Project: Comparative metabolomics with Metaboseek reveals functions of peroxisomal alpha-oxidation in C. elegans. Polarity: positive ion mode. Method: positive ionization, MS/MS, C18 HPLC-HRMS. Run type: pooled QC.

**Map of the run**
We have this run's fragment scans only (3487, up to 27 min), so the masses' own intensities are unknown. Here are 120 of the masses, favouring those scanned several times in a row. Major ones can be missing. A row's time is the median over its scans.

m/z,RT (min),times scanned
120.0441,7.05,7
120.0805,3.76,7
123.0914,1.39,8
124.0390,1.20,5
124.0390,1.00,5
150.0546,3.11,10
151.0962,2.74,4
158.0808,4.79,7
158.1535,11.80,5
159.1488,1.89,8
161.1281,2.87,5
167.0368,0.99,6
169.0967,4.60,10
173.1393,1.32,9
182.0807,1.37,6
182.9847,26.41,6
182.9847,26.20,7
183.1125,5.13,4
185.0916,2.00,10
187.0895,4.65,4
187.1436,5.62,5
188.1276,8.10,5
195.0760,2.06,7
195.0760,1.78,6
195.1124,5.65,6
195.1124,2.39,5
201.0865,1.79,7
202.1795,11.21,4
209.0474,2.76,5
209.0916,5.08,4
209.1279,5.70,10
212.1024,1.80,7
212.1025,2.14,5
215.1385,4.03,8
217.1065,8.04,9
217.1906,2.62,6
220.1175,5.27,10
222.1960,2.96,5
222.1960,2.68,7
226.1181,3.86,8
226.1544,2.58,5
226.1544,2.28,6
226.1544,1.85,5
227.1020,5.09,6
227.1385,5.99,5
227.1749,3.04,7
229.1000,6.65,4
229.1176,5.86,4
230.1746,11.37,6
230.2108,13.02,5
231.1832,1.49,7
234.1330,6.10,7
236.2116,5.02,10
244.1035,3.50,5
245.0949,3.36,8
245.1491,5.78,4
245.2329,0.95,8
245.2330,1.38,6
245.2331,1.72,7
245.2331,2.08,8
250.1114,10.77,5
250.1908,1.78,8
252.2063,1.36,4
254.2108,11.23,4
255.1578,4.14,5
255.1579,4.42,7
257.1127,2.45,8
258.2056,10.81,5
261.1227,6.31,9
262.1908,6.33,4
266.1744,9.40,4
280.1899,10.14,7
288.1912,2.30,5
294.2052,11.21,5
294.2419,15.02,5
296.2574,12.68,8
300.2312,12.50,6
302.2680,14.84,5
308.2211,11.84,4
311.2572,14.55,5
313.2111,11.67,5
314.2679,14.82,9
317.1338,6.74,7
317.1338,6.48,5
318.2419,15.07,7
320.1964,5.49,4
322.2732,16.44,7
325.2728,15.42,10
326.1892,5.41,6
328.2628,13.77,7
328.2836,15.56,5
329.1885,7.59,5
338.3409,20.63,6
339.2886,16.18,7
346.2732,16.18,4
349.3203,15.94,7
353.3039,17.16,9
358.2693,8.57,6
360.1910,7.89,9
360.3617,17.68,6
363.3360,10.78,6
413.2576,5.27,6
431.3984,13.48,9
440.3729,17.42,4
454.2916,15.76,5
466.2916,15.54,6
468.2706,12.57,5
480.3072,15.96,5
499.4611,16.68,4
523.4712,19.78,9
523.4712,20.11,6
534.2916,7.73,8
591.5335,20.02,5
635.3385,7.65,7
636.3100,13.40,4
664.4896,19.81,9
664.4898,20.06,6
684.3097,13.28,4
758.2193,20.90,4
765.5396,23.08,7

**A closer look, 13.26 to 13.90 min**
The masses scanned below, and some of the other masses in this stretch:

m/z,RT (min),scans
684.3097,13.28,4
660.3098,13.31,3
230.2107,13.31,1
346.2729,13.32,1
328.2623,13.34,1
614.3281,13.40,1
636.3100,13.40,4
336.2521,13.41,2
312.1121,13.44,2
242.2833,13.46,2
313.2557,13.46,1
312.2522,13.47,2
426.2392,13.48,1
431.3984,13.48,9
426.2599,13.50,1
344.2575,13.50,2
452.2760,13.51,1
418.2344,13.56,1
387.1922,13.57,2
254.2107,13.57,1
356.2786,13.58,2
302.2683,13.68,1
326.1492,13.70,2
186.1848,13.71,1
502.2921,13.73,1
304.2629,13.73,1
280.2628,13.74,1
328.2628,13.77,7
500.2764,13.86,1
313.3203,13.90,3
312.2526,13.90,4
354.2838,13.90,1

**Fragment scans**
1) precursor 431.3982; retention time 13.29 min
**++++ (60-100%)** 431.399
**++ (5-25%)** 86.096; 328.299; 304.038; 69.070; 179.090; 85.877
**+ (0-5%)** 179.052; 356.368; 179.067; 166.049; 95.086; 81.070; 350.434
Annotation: Best ion formula, uncertain: C28H51N2O+. This scan alone may not settle the call.

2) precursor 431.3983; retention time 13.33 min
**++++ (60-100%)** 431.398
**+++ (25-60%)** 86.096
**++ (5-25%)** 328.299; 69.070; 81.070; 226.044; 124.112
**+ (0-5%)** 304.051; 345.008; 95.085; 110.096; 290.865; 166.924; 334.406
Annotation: Best ion formula, uncertain: C28H51N2O+.
Peak assignments: m/z 431.398 C28H51N2O+ (precursor); m/z 328.299 C23H38N+; m/z 124.112 C8H14N+; m/z 110.096 C7H12N+; m/z 95.085 C7H11+; m/z 86.096 C5H12N+; m/z 81.070 C6H9+; m/z 69.070 C5H9+

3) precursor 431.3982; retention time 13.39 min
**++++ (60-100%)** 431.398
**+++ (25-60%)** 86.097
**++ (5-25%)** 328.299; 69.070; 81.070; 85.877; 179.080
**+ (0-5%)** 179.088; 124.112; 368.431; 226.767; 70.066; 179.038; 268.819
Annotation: Best ion formula, uncertain: C28H51N2O+. This scan alone may not settle the call.
Peak assignments: m/z 431.398 C28H51N2O+ (precursor); m/z 328.299 C23H38N+; m/z 124.112 C8H14N+; m/z 86.097 C5H12N+; m/z 81.070 C6H9+; m/z 70.066 C4H8N+; m/z 69.070 C5H9+

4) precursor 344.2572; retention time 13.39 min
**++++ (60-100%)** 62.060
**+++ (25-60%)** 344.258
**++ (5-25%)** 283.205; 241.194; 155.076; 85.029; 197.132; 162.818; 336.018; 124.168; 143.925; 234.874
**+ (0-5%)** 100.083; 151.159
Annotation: NAE 20:6, C22H33NO2, [M+H]+; N-acylethanolamine by its class-specific fragments.
Peak assignments: m/z 344.258 C22H34NO2+ (precursor); m/z 283.205 C20H27O+ loss of C2H7NO; m/z 241.194 C18H25+; m/z 197.132 C15H17+; m/z 85.029 C4H5O2+; m/z 62.060 C2H8NO+

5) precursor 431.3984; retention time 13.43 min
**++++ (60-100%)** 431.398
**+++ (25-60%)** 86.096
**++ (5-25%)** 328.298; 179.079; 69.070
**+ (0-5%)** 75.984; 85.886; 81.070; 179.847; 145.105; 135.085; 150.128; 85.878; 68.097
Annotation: Best ion formula, uncertain: C28H51N2O+.
Peak assignments: m/z 431.398 C28H51N2O+ (precursor); m/z 328.298 C23H38N+; m/z 150.128 C10H16N+; m/z 86.096 C5H12N+; m/z 81.070 C6H9+; m/z 69.070 C5H9+

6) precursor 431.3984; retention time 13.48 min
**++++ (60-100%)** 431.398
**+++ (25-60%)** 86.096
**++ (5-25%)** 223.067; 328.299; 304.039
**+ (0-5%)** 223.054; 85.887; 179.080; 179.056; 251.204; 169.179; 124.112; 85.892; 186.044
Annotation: Best ion formula, uncertain: C28H51N2O+.

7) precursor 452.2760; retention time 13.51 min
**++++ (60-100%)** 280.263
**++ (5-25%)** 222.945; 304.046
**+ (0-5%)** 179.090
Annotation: Ranked ion formulas (unconfirmed): C21H43NO7P+ 0.24.

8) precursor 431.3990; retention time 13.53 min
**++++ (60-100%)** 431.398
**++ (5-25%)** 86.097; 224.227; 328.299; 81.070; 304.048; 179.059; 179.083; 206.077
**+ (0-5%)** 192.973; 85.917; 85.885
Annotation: Best ion formula, uncertain: C28H51N2O+.

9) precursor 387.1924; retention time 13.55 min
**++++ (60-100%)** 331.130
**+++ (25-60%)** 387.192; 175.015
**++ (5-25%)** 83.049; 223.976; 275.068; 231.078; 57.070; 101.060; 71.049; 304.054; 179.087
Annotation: Losses from the precursor: C4H8 to 331.130. Fragments with one fitting formula: 101.060 C5H9O2+, 83.049 C5H7O+, 71.049 C4H7O+. Ranked ion formulas (unconfirmed): C24H28NaO3+ 0.13.

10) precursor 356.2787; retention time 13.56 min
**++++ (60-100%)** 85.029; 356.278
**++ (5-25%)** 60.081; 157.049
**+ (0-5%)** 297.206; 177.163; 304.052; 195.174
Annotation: Lipid: CAR 13:1 (C20H37NO4, [M+H]+). The chain is known only by its carbons and double bonds.
Peak assignments: m/z 356.278 C20H38NO4+ (precursor); m/z 297.206 C17H29O4+ loss of C3H9N; m/z 195.174 C13H23O+; m/z 177.163 C13H21+; m/z 157.049 C7H9O4+; m/z 85.029 C4H5O2+; m/z 60.081 C3H10N+

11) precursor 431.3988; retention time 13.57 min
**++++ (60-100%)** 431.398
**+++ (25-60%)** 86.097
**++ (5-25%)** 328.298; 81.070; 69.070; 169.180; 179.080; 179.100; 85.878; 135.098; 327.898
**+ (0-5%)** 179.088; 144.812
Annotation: Best ion formula, uncertain: C28H51N2O+.
Peak assignments: m/z 431.398 C28H51N2O+ (precursor); m/z 328.298 C23H38N+; m/z 86.097 C5H12N+; m/z 81.070 C6H9+; m/z 69.070 C5H9+

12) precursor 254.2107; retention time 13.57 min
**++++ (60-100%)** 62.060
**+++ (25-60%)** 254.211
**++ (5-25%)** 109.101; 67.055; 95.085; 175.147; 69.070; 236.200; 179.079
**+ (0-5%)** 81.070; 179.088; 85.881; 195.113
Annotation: Level 3: NAE 13:2 | C15H27NO2 | [M+H]+. Double-bond position and branching are not determined.
Peak assignments: m/z 254.211 C15H28NO2+ (precursor); m/z 236.200 C15H26NO+ loss of H2O; m/z 175.147 C13H19+; m/z 109.101 C8H13+; m/z 95.085 C7H11+; m/z 81.070 C6H9+; m/z 69.070 C5H9+; m/z 67.055 C5H7+; m/z 62.060 C2H8NO+

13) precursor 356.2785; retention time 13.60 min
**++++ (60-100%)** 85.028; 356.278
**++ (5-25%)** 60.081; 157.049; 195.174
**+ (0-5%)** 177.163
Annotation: acylcarnitine; CAR 13:1; C20H37NO4; [M+H]+.
Peak assignments: m/z 356.278 C20H38NO4+ (precursor); m/z 195.174 C13H23O+; m/z 177.163 C13H21+; m/z 157.049 C7H9O4+; m/z 85.028 C4H5O2+; m/z 60.081 C3H10N+

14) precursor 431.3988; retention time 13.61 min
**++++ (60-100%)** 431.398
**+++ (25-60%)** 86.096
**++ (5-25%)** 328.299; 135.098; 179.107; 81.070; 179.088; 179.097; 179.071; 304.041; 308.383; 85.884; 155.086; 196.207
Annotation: Best ion formula, uncertain: C28H51N2O+.

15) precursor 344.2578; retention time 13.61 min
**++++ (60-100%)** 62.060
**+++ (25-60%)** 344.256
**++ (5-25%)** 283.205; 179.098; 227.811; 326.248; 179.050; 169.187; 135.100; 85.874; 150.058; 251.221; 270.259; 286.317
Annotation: Level 3: NAE 20:6 | C22H33NO2 | [M+H]+. The chain is known only by its carbons and double bonds.
Peak assignments: m/z 344.256 C22H34NO2+ (precursor); m/z 326.248 C22H32NO+ loss of H2O; m/z 283.205 C20H27O+ loss of C2H7NO; m/z 62.060 C2H8NO+

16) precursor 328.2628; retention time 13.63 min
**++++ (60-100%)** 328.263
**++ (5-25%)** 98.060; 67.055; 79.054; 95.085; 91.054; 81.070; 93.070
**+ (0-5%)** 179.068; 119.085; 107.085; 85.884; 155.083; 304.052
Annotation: Ion formula C22H34NO+; adduct and structure open.
Peak assignments: m/z 328.263 C22H34NO+ (precursor); m/z 119.085 C9H11+; m/z 107.085 C8H11+; m/z 98.060 C5H8NO+; m/z 95.085 C7H11+; m/z 93.070 C7H9+; m/z 91.054 C7H7+; m/z 81.070 C6H9+; m/z 79.054 C6H7+; m/z 67.055 C5H7+

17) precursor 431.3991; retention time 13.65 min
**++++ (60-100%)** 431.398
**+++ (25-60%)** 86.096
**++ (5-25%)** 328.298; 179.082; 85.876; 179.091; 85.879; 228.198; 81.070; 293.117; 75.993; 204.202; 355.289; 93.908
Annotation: Best ion formula, uncertain: C28H51N2O+. This scan alone may not settle the call.

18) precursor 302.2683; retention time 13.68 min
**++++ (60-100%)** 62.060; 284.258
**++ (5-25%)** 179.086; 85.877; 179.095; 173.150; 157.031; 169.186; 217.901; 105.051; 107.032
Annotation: C17H36NO3+; most likely C17H35NO3 as [M+H]+. No structure assigned.
Candidates for C17H35NO3 [M+H]+, with the chance of each: 17% CCCCCCCCCCCCC(O)CC(=O)NCCO (in silico); 5% 2-dodecyl-5-(hydroxymethyl)pyrrolidine-3,4-diol, CCCCCCCCCCCCC1NC(CO)C(O)C1O; 3% 2-(hydroxymethyl)-6-undecylpiperidine-3,4-diol, CCCCCCCCCCCC1CC(O)C(O)C(CO)N1; 75% other
Peak assignments: m/z 284.258 C17H34NO2+ loss of H2O; m/z 62.060 C2H8NO+

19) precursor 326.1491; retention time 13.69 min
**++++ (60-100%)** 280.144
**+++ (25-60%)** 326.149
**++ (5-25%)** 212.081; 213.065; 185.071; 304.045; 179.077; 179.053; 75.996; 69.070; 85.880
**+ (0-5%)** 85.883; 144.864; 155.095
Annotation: Losses from the precursor: CH2O2 to 280.144. Ranked ion formulas (unconfirmed): C18H20N3O3+ 0.76. Top candidate: [M+H]+ of C18H19N3O3. Assuming C18H20N3O3+: peaks explained: 280.144 C17H18N3O+, 213.065 C12H9N2O2+, 212.081 C12H10N3O+, 185.071 C11H9N2O+, 69.070 C5H9+.

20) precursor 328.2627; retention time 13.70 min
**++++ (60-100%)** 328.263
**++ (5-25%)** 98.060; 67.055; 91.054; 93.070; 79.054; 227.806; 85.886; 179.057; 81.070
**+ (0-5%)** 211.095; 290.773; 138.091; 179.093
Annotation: Ion formula C22H34NO+; adduct and structure open.
Peak assignments: m/z 328.263 C22H34NO+ (precursor); m/z 138.091 C8H12NO+; m/z 98.060 C5H8NO+; m/z 93.070 C7H9+; m/z 91.054 C7H7+; m/z 81.070 C6H9+; m/z 79.054 C6H7+; m/z 67.055 C5H7+

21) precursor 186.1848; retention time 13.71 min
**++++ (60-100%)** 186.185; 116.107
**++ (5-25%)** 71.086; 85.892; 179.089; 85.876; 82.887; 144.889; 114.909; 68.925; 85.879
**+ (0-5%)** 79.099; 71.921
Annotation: C11H24NO+; most likely C11H23NO as [M+H]+. No structure assigned.
Peak assignments: m/z 186.185 C11H24NO+ (precursor); m/z 116.107 C6H14NO+ loss of C5H10; m/z 71.086 C5H11+

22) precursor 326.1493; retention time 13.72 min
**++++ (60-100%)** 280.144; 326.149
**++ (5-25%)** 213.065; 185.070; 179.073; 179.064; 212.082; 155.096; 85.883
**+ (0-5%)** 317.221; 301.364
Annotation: Losses from the precursor: CH2O2 to 280.144. Ranked ion formulas (unconfirmed): C18H20N3O3+ 0.78. Top candidate: [M+H]+ of C18H19N3O3. Assuming C18H20N3O3+: fragment formulas: 280.144 C17H18N3O+, 213.065 C12H9N2O2+, 212.082 C12H10N3O+, 185.070 C11H9N2O+.

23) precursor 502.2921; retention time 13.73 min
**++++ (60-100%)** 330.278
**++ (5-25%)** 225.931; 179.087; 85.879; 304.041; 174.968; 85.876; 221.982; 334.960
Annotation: Best ion formula, uncertain: C25H45NO7P+. Likely class: Glycerophospholipids.
Candidates for C25H44NO7P [M+H]+, with the chance of each: 46% GP-NAE 20:4, CCCCCC=CCC=CCC=CCC=CCCCC(=O)NCCOP(=O)(O)OCC(O)CO; 54% other
Peak assignments: m/z 330.278 C22H36NO+

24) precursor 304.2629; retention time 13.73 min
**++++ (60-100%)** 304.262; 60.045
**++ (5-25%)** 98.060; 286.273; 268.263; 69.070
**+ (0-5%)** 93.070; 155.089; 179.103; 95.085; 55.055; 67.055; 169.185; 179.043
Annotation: Best ion formula, uncertain: C20H34NO+.
Peak assignments: m/z 304.262 C20H34NO+ (precursor); m/z 98.060 C5H8NO+; m/z 95.085 C7H11+; m/z 93.070 C7H9+; m/z 69.070 C5H9+; m/z 67.055 C5H7+; m/z 60.045 C2H6NO+; m/z 55.055 C4H7+

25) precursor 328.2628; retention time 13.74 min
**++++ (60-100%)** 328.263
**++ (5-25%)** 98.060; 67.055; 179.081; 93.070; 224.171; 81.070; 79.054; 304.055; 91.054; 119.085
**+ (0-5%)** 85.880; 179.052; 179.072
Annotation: Ion formula C22H34NO+; adduct and structure open.

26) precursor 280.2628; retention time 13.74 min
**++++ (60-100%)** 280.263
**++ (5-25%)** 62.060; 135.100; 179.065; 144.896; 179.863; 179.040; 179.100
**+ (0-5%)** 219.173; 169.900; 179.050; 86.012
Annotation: Best ion formula, uncertain: C18H34NO+.

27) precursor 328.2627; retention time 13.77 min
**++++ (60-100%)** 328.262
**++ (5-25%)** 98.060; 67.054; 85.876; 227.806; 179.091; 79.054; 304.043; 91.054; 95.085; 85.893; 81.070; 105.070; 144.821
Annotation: Best ion formula, uncertain: C22H34NO+.

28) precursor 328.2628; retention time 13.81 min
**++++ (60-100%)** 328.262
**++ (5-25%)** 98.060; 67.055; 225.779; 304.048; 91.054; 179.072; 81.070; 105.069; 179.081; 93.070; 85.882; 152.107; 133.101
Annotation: Best ion formula, uncertain: C22H34NO+.
Peak assignments: m/z 328.262 C22H34NO+ (precursor); m/z 152.107 C9H14NO+; m/z 133.101 C10H13+; m/z 105.069 C8H9+; m/z 98.060 C5H8NO+; m/z 93.070 C7H9+; m/z 91.054 C7H7+; m/z 81.070 C6H9+; m/z 67.055 C5H7+

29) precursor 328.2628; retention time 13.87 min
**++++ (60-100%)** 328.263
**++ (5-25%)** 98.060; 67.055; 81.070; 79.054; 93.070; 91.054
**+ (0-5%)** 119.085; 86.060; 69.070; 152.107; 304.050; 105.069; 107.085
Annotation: C22H34NO+; most likely C22H33NO as [M+H]+. No structure assigned.
Candidates for C22H33NO [M+H]+, with the chance of each: 14% CCC=CCC=CCC=CCC=CCC=CCCCC1=NCCO1 (in silico); 86% other
Peak assignments: m/z 328.263 C22H34NO+ (precursor); m/z 152.107 C9H14NO+; m/z 119.085 C9H11+; m/z 107.085 C8H11+; m/z 105.069 C8H9+; m/z 98.060 C5H8NO+; m/z 93.070 C7H9+; m/z 91.054 C7H7+; m/z 86.060 C4H8NO+; m/z 81.070 C6H9+; m/z 79.054 C6H7+; m/z 69.070 C5H9+; m/z 67.055 C5H7+

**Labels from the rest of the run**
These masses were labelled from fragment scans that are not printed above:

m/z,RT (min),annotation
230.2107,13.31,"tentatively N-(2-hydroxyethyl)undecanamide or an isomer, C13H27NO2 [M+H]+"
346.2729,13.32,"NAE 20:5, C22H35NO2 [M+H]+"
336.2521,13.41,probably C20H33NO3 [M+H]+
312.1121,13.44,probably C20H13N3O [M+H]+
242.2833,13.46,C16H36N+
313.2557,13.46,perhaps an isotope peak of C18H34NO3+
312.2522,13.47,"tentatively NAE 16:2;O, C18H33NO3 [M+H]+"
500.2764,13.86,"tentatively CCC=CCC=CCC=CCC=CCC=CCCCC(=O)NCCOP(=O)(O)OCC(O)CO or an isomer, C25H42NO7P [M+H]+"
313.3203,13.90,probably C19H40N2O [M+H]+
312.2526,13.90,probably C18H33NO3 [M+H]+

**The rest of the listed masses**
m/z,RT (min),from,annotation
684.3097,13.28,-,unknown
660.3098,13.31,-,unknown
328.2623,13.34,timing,probably [M+H-H2O]+ of the molecule that gives 346.2729 (NAE 20:5)
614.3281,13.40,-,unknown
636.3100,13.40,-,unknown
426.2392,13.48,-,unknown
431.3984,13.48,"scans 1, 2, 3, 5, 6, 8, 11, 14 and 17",tentatively C28H51N2O+
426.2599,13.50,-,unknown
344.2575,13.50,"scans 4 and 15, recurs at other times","NAE 20:6, C22H33NO2 [M+H]+ (perhaps background, or a peak's tail)"
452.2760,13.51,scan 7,unknown
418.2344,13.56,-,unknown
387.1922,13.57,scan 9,unknown
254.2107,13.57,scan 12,"NAE 13:2, C15H27NO2 [M+H]+"
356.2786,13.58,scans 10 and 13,"CAR 13:1, C20H37NO4 [M+H]+"
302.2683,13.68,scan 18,probably C17H35NO3 [M+H]+
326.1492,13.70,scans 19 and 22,unknown
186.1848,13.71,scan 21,probably C11H23NO [M+H]+
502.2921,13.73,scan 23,tentatively C25H45NO7P+
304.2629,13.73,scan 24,tentatively C20H34NO+
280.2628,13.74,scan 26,tentatively C18H34NO+
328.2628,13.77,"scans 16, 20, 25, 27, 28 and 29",probably C22H33NO [M+H]+
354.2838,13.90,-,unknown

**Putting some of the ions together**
- At 13.32 min, 2 masses probably come from one molecule, NAE 20:5 (C22H35NO2): 346.2729 [M+H]+ and 328.2623 [M+H-H2O]+.